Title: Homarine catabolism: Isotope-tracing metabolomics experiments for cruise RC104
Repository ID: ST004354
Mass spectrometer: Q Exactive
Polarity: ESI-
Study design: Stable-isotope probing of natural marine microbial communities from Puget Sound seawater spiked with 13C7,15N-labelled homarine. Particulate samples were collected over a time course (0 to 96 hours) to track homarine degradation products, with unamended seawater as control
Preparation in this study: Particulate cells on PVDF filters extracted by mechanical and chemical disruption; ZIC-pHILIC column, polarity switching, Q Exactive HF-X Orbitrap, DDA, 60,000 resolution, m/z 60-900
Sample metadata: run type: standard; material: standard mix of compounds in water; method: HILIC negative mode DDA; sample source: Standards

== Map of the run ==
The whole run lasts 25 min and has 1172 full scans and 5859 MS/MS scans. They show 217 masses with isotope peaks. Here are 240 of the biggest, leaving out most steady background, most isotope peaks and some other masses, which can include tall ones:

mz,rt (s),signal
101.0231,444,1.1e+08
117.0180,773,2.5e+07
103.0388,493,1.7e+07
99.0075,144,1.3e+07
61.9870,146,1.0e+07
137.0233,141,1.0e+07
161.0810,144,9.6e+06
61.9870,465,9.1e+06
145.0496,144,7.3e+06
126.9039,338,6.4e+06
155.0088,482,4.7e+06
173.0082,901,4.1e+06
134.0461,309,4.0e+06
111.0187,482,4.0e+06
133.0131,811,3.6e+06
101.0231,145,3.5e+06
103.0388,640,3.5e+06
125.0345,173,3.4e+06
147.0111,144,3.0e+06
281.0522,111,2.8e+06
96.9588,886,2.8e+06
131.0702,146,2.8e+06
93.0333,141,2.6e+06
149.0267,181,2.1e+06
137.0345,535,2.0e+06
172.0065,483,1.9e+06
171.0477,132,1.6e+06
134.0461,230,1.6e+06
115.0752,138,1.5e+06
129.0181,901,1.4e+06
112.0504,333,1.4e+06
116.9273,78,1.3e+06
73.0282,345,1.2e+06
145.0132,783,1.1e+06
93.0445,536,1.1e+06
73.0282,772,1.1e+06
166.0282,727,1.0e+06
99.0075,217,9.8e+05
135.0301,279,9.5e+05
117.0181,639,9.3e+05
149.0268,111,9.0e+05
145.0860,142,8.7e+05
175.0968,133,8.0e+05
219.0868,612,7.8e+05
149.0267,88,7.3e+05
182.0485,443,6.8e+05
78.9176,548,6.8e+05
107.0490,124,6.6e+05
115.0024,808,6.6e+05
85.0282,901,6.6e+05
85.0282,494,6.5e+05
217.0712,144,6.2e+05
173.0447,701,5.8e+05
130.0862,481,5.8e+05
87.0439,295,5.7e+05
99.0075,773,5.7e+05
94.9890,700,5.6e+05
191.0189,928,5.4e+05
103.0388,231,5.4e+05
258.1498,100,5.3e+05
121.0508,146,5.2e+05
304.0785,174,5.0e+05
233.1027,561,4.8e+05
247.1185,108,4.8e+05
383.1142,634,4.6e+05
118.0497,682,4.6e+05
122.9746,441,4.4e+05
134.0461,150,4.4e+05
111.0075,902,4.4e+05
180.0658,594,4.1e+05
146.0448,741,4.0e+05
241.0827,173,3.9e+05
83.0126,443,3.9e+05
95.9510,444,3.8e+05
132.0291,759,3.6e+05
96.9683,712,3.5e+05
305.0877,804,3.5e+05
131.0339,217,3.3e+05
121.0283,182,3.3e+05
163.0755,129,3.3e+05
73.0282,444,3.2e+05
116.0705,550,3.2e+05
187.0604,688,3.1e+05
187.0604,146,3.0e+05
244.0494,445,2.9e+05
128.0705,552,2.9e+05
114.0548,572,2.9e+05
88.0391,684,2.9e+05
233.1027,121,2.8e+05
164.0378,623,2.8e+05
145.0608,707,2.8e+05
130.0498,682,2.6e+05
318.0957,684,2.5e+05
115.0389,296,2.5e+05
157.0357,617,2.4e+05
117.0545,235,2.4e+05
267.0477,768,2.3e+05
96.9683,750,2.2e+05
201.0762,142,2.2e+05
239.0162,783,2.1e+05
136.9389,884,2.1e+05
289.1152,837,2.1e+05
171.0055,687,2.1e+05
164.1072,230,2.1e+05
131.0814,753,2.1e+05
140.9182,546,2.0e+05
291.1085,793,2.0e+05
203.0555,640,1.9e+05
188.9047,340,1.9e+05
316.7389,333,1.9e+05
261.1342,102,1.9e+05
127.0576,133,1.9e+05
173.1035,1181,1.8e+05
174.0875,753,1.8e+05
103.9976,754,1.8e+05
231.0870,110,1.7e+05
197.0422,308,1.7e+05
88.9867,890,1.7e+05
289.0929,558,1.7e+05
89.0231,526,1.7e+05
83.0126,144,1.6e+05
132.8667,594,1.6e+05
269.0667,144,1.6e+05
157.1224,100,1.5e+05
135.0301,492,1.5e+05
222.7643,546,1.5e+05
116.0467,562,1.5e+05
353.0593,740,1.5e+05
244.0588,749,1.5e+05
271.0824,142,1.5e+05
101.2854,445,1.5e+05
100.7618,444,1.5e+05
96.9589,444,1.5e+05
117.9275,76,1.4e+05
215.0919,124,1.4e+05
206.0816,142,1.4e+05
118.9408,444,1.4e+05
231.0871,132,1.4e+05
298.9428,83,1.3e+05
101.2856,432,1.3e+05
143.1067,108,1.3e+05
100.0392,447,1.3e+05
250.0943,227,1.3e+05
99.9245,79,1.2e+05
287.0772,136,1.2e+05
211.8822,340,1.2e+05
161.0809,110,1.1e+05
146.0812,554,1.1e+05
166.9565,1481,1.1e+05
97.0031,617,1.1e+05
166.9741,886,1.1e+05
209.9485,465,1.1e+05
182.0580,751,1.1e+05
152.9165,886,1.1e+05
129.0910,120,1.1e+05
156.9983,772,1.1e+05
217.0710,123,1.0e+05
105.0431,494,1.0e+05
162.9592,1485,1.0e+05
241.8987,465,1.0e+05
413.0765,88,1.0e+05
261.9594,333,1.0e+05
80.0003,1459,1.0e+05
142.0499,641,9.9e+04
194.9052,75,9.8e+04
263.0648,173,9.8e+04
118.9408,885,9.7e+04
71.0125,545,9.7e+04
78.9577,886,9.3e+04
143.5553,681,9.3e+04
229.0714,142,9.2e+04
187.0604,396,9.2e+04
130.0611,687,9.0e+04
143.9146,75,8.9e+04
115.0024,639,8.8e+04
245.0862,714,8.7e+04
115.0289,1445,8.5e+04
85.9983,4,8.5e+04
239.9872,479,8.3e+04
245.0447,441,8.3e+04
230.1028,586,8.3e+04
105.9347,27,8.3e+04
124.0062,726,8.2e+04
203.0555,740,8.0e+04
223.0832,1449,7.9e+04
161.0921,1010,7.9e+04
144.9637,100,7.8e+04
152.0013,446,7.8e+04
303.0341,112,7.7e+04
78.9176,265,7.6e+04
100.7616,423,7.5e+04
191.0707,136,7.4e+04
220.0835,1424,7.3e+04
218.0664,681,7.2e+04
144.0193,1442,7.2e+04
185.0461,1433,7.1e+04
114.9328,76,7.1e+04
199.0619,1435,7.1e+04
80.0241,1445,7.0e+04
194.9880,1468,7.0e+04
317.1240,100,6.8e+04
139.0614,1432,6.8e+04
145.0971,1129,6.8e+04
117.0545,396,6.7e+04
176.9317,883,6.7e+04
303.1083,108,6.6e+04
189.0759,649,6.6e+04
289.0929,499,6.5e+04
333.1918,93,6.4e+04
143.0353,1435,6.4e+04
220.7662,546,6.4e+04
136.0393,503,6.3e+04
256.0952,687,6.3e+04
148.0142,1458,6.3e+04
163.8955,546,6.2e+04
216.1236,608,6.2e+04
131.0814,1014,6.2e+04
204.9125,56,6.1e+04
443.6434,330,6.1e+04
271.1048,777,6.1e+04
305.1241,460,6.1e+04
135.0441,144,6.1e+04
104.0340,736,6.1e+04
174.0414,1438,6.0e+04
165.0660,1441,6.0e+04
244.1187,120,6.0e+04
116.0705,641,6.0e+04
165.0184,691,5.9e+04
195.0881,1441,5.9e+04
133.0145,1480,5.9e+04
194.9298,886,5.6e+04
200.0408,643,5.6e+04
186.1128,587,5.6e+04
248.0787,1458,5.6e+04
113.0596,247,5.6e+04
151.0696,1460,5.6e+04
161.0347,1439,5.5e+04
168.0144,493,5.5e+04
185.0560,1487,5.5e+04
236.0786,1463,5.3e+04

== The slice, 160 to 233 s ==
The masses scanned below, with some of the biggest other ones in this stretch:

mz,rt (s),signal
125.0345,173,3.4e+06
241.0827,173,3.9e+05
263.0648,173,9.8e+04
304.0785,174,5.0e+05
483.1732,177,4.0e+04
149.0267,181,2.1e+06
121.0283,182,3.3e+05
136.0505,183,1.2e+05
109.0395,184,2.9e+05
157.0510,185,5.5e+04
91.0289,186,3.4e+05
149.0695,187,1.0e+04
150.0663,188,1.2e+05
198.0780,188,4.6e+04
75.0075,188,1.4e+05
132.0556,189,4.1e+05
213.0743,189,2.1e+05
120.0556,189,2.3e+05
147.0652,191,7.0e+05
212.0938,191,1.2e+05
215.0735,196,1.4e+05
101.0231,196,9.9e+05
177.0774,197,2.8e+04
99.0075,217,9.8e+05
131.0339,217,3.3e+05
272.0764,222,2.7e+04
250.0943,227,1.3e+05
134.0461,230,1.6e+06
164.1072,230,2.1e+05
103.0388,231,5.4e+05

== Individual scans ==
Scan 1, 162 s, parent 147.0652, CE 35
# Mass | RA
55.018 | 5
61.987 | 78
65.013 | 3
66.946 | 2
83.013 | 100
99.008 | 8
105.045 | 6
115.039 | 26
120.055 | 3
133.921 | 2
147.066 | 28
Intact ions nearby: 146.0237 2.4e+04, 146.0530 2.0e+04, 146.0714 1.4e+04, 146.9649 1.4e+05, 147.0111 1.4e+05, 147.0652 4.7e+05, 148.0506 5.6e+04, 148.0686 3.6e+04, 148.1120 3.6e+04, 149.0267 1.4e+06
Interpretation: Neutral losses: CH4O to 115.039. Low-mass fragments fit 115.039 C5H7O3-, 105.045 C6H5N2-.

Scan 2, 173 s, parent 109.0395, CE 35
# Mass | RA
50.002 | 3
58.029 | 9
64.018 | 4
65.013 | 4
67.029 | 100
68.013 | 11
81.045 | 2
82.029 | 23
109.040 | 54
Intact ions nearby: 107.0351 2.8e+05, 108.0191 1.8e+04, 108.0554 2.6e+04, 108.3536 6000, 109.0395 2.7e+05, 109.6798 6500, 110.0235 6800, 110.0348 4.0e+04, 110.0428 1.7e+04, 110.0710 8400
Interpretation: Neutral losses: HCN to 82.029, C2H2O to 67.029. Low-mass fragments fit 82.029 C4H4NO-, 68.013 C3H2NO-, 67.029 C3H3N2-.

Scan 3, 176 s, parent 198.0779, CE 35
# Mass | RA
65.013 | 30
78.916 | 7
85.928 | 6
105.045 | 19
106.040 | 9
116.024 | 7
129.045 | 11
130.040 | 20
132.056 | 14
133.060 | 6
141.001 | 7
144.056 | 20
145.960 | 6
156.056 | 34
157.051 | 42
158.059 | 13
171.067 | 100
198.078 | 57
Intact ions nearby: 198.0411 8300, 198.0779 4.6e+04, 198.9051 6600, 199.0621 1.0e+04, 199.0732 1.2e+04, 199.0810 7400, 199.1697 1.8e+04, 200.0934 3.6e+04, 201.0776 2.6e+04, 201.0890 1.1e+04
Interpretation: Ion formula probably C10H8N5-.
Peaks: 198.078: C10H8N5- (precursor); 171.067: C9H7N4-; 158.059: C8H6N4-•; 157.051: C8H5N4-; 156.056: C9H6N3-; 144.056: C8H6N3-; 132.056: C7H6N3-; 130.040: C7H4N3-; 129.045: C8H5N2-; 106.040: C5H4N3-; 105.045: C6H5N2-; 65.013: C3HN2-

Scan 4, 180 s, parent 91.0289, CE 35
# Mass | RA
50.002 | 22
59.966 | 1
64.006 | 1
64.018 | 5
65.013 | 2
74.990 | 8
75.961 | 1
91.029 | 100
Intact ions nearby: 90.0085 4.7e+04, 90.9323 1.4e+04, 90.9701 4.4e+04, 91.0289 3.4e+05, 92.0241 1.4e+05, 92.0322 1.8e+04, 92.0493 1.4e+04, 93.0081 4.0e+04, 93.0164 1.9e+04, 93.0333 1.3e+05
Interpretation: Neutral losses: HCN to 64.018. Low-mass fragments fit 64.018 C4H2N-.

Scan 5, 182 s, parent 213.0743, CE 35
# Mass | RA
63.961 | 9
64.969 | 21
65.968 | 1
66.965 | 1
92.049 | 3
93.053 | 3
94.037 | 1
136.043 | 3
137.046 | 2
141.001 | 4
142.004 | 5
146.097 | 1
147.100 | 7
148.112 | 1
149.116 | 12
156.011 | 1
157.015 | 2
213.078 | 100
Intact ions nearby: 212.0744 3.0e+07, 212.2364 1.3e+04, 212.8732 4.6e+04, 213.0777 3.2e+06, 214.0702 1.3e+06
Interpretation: Low-mass fragments fit 92.049 C6H6N-. The spectrum may be mixed.

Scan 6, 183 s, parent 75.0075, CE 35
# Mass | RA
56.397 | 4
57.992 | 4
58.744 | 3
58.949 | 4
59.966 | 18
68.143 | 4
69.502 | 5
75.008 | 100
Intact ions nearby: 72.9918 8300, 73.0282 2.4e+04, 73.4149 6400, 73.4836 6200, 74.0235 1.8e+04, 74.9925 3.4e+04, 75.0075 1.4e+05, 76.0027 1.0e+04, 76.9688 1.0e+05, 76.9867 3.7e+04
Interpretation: Reads as inorganic or metal-containing ion. This scan alone may not settle the call.

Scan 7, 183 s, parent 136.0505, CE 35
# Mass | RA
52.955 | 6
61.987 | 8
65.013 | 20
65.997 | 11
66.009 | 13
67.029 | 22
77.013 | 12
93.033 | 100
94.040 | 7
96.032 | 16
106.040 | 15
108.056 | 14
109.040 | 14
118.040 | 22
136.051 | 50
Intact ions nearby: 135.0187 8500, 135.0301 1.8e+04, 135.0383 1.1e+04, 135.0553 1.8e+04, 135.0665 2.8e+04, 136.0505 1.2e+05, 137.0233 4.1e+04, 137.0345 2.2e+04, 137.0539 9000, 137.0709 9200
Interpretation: Ion formula probably C6H6N3O-.
Peaks: 136.051: C6H6N3O- (precursor); 118.040: C6H4N3-; 109.040: C5H5N2O-; 108.056: C5H6N3-; 106.040: C5H4N3-; 96.032: C4H4N2O-•; 94.040: C4H4N3-; 77.013: C4HN2-; 67.029: C3H3N2-; 65.997: C3NO-; 65.013: C3HN2-

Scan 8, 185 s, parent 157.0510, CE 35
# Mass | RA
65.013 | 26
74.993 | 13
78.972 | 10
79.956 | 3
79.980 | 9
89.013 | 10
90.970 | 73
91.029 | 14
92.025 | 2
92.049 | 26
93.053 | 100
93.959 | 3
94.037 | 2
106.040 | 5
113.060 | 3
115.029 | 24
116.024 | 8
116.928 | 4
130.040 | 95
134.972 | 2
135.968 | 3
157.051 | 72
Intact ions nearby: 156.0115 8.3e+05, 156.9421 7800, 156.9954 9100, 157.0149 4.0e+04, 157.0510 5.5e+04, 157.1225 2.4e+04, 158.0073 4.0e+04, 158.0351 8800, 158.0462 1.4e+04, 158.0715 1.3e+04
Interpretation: Ion formula probably C7H9O4-. The call may need more than this one scan. The spectrum may be mixed.

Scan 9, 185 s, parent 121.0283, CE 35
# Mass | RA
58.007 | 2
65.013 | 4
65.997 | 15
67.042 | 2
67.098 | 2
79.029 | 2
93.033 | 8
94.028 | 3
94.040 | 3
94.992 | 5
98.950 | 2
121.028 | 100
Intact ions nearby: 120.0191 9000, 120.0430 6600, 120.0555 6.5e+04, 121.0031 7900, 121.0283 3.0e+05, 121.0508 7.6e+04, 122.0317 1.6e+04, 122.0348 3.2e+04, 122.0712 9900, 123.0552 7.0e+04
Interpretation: Neutral losses: CO to 93.033. Low-mass fragments fit 79.029 C4H3N2-.

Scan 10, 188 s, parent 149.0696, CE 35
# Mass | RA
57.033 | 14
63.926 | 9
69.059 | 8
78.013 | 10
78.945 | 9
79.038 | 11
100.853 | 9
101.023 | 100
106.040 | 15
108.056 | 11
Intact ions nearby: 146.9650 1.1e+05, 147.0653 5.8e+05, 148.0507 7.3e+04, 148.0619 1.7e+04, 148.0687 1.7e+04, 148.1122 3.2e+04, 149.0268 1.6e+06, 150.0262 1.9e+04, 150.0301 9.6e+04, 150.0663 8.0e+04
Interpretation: Low-mass fragments fit 57.033 C3H5O-. The spectrum may be mixed.

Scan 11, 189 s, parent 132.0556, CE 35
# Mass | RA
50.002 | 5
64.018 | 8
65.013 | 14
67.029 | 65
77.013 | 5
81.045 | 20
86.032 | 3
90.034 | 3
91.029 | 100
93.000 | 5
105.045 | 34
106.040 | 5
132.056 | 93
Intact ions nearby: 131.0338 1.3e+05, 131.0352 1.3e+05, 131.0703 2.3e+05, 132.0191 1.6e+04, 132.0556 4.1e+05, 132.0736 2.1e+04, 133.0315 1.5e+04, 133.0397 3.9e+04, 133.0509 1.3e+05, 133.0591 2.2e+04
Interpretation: Ion formula probably C7H6N3-. The call may need more than this one scan.
Peaks: 132.056: C7H6N3- (precursor); 106.040: C5H4N3-; 105.045: C6H5N2-; 91.029: C5H3N2-; 77.013: C4HN2-; 67.029: C3H3N2-; 65.013: C3HN2-; 64.018: C4H2N-; 50.002: C3N-

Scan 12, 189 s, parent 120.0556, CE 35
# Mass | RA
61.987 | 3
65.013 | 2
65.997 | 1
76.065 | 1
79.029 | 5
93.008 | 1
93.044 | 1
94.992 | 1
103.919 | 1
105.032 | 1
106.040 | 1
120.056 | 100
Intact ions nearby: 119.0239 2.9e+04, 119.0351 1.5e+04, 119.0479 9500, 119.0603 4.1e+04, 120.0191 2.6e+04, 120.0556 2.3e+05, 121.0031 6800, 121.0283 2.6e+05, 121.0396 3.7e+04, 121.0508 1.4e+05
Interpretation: Neutral losses: HCN to 93.044, CO2 to 76.065. Low-mass fragments fit 93.044 C5H5N2-, 79.029 C4H3N2-.

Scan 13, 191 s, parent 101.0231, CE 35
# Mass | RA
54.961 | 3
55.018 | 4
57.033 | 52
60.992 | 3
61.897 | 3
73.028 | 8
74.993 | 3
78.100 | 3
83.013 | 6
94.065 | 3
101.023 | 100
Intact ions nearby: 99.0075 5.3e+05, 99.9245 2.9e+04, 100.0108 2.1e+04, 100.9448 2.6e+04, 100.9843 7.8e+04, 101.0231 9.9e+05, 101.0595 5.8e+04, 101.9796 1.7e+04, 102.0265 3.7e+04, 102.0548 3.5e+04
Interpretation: Ion formula C4H5O3-; adduct and structure open.
Peaks: 101.023: C4H5O3- (precursor); 83.013: C4H3O2-; 73.028: C3H5O2-; 60.992: CHO3-; 57.033: C3H5O-; 55.018: C3H3O-

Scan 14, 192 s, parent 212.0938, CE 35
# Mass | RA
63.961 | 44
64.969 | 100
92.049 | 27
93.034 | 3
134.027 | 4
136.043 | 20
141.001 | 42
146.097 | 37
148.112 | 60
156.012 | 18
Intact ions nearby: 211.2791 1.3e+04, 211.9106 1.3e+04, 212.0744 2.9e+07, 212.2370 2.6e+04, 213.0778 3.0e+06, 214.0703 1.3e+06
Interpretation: Low-mass fragments fit 148.112 C10H14N-, 146.097 C10H12N-, 92.049 C6H6N-. The spectrum may be mixed.

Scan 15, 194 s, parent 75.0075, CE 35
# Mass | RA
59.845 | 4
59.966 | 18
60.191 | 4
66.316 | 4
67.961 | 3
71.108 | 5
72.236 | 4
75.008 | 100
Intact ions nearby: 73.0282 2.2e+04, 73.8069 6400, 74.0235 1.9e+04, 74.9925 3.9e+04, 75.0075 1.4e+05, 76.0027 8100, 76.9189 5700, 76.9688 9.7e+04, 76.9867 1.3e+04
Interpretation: Reads as inorganic or metal-containing ion. This scan alone may not settle the call.

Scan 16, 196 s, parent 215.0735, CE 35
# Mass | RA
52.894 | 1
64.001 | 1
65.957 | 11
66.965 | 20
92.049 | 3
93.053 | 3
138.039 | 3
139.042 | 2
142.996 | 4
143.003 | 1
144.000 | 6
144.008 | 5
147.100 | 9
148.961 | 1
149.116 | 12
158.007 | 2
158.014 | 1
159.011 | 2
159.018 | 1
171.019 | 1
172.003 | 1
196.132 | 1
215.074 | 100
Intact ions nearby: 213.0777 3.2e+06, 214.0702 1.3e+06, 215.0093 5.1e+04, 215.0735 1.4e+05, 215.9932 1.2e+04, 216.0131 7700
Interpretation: No confident match or formula.

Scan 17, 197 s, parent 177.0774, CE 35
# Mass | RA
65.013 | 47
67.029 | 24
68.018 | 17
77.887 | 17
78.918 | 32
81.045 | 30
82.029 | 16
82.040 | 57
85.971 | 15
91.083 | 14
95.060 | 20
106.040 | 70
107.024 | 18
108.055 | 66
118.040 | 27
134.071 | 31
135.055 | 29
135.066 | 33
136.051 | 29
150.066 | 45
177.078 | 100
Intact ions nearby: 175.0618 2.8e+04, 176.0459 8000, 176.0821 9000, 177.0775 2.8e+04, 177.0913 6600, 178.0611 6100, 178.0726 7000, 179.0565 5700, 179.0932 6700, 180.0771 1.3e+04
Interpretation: Neutral losses: HCN to 150.066, C2H2O to 135.066, HNCO to 134.071. Low-mass fragments fit 95.060 C5H7N2-, 82.040 C3H4N3-, 82.029 C4H4NO-, 81.045 C4H5N2-, 67.029 C3H3N2-. Tentative formulas, best first: C8H9N4O- 0.45.

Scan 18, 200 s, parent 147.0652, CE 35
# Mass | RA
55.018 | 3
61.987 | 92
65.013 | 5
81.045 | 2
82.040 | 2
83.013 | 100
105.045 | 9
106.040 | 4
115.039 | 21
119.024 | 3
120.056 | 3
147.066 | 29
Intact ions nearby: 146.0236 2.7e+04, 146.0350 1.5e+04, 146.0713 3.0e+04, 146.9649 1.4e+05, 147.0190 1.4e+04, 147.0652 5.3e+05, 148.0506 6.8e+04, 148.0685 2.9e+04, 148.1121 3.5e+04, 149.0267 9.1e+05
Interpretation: Neutral losses: CH4O to 115.039. Low-mass fragments fit 115.039 C5H7O3-, 105.045 C6H5N2-.

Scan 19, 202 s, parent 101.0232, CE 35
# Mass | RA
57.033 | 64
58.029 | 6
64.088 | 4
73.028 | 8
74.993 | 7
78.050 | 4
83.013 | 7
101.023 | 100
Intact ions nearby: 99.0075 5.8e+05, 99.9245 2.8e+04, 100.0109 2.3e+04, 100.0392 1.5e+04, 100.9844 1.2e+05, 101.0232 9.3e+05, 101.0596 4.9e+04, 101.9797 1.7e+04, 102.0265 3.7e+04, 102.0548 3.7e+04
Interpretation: Ion formula C4H5O3-; adduct and structure open.
Peaks: 101.023: C4H5O3- (precursor); 83.013: C4H3O2-; 73.028: C3H5O2-; 57.033: C3H5O-

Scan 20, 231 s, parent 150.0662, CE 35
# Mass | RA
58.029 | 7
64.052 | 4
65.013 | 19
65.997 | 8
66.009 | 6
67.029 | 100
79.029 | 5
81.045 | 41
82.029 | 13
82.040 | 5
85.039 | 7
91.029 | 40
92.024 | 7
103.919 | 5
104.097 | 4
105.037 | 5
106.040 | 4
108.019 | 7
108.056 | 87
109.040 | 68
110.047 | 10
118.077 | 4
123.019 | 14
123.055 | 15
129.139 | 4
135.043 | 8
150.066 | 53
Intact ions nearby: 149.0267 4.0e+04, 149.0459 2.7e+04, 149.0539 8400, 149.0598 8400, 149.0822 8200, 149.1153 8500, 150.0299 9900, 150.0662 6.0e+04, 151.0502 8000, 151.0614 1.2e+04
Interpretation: Neutral losses: HCN to 123.055, C2H2O to 108.056. Tentative formulas, best first: C7H8N3O- 0.70. Top candidate: [M-H]- of C7H9N3O. Under C7H8N3O-: fragments: 123.055 C6H7N2O-, 109.040 C5H5N2O-, 108.056 C5H6N3-, 108.019 C4H2N3O-, 106.040 C5H4N3-, 92.024 C4H2N3-, 91.029 C5H3N2-, 85.039 C3H5N2O-, 82.040 C3H4N3-, 82.029 C4H4NO-, 81.045 C4H5N2-, 79.029 C4H3N2-, 67.029 C3H3N2-, 65.997 C3NO-, 65.013 C3HN2-, 58.029 C2H4NO-.

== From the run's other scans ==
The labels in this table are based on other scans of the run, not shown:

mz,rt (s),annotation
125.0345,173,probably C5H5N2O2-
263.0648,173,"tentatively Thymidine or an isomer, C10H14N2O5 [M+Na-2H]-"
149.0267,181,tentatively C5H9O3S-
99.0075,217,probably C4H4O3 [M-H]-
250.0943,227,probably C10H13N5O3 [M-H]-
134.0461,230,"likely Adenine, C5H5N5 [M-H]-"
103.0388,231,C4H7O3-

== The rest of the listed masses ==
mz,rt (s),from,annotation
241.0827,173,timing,probably [M-H]- of the molecule that gives 263.0648 (tentatively Thymidine or an isomer)
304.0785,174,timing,probably [M+NO3]- of the molecule that gives 263.0648 (tentatively Thymidine or an isomer)
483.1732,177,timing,probably [2M-H]- of the molecule that gives 263.0648 (tentatively Thymidine or an isomer)
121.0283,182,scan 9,no label
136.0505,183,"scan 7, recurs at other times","tentatively C6H6N3O- (perhaps background, or a peak's tail)"
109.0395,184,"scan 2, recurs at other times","no label (perhaps background, or a peak's tail)"
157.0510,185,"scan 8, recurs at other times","tentatively C7H9O4- (the spectrum may be mixed) (perhaps background, or a peak's tail)"
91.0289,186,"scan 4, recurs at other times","no label (perhaps background, or a peak's tail)"
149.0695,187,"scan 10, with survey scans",probably an isotope peak of 147.0652
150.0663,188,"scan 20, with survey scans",probably an isotope peak of 147.0652
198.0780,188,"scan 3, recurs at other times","tentatively C10H8N5- (perhaps background, or a peak's tail)"
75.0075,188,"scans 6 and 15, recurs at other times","probably an inorganic or metal-containing ion (perhaps background, or a peak's tail)"
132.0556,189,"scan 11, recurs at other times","tentatively C7H6N3- (perhaps background, or a peak's tail)"
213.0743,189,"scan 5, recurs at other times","no label (perhaps background, or a peak's tail)"
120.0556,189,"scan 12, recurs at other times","no label (perhaps background, or a peak's tail)"
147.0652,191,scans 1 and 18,no label
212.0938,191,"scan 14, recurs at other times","no label (perhaps background, or a peak's tail)"
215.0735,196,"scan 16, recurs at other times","no label (perhaps background, or a peak's tail)"
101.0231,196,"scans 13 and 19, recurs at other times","C4H5O3- (perhaps background, or a peak's tail)"
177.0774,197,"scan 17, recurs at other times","no label (perhaps background, or a peak's tail)"
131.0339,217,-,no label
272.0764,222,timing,probably [M+Na-2H]- of the molecule that gives 250.0943 (C10H13N5O3)
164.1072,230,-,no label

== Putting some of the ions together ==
- At 173 s, 4 masses probably come from one molecule, tentatively Thymidine or an isomer (C10H14N2O5): 263.0648 [M+Na-2H]-, 241.0827 [M-H]-, 304.0785 [M+NO3]- and 483.1732 [2M-H]-.
- At 227 s, 2 masses probably come from one molecule, C10H13N5O3: 250.0943 [M-H]- and 272.0764 [M+Na-2H]-.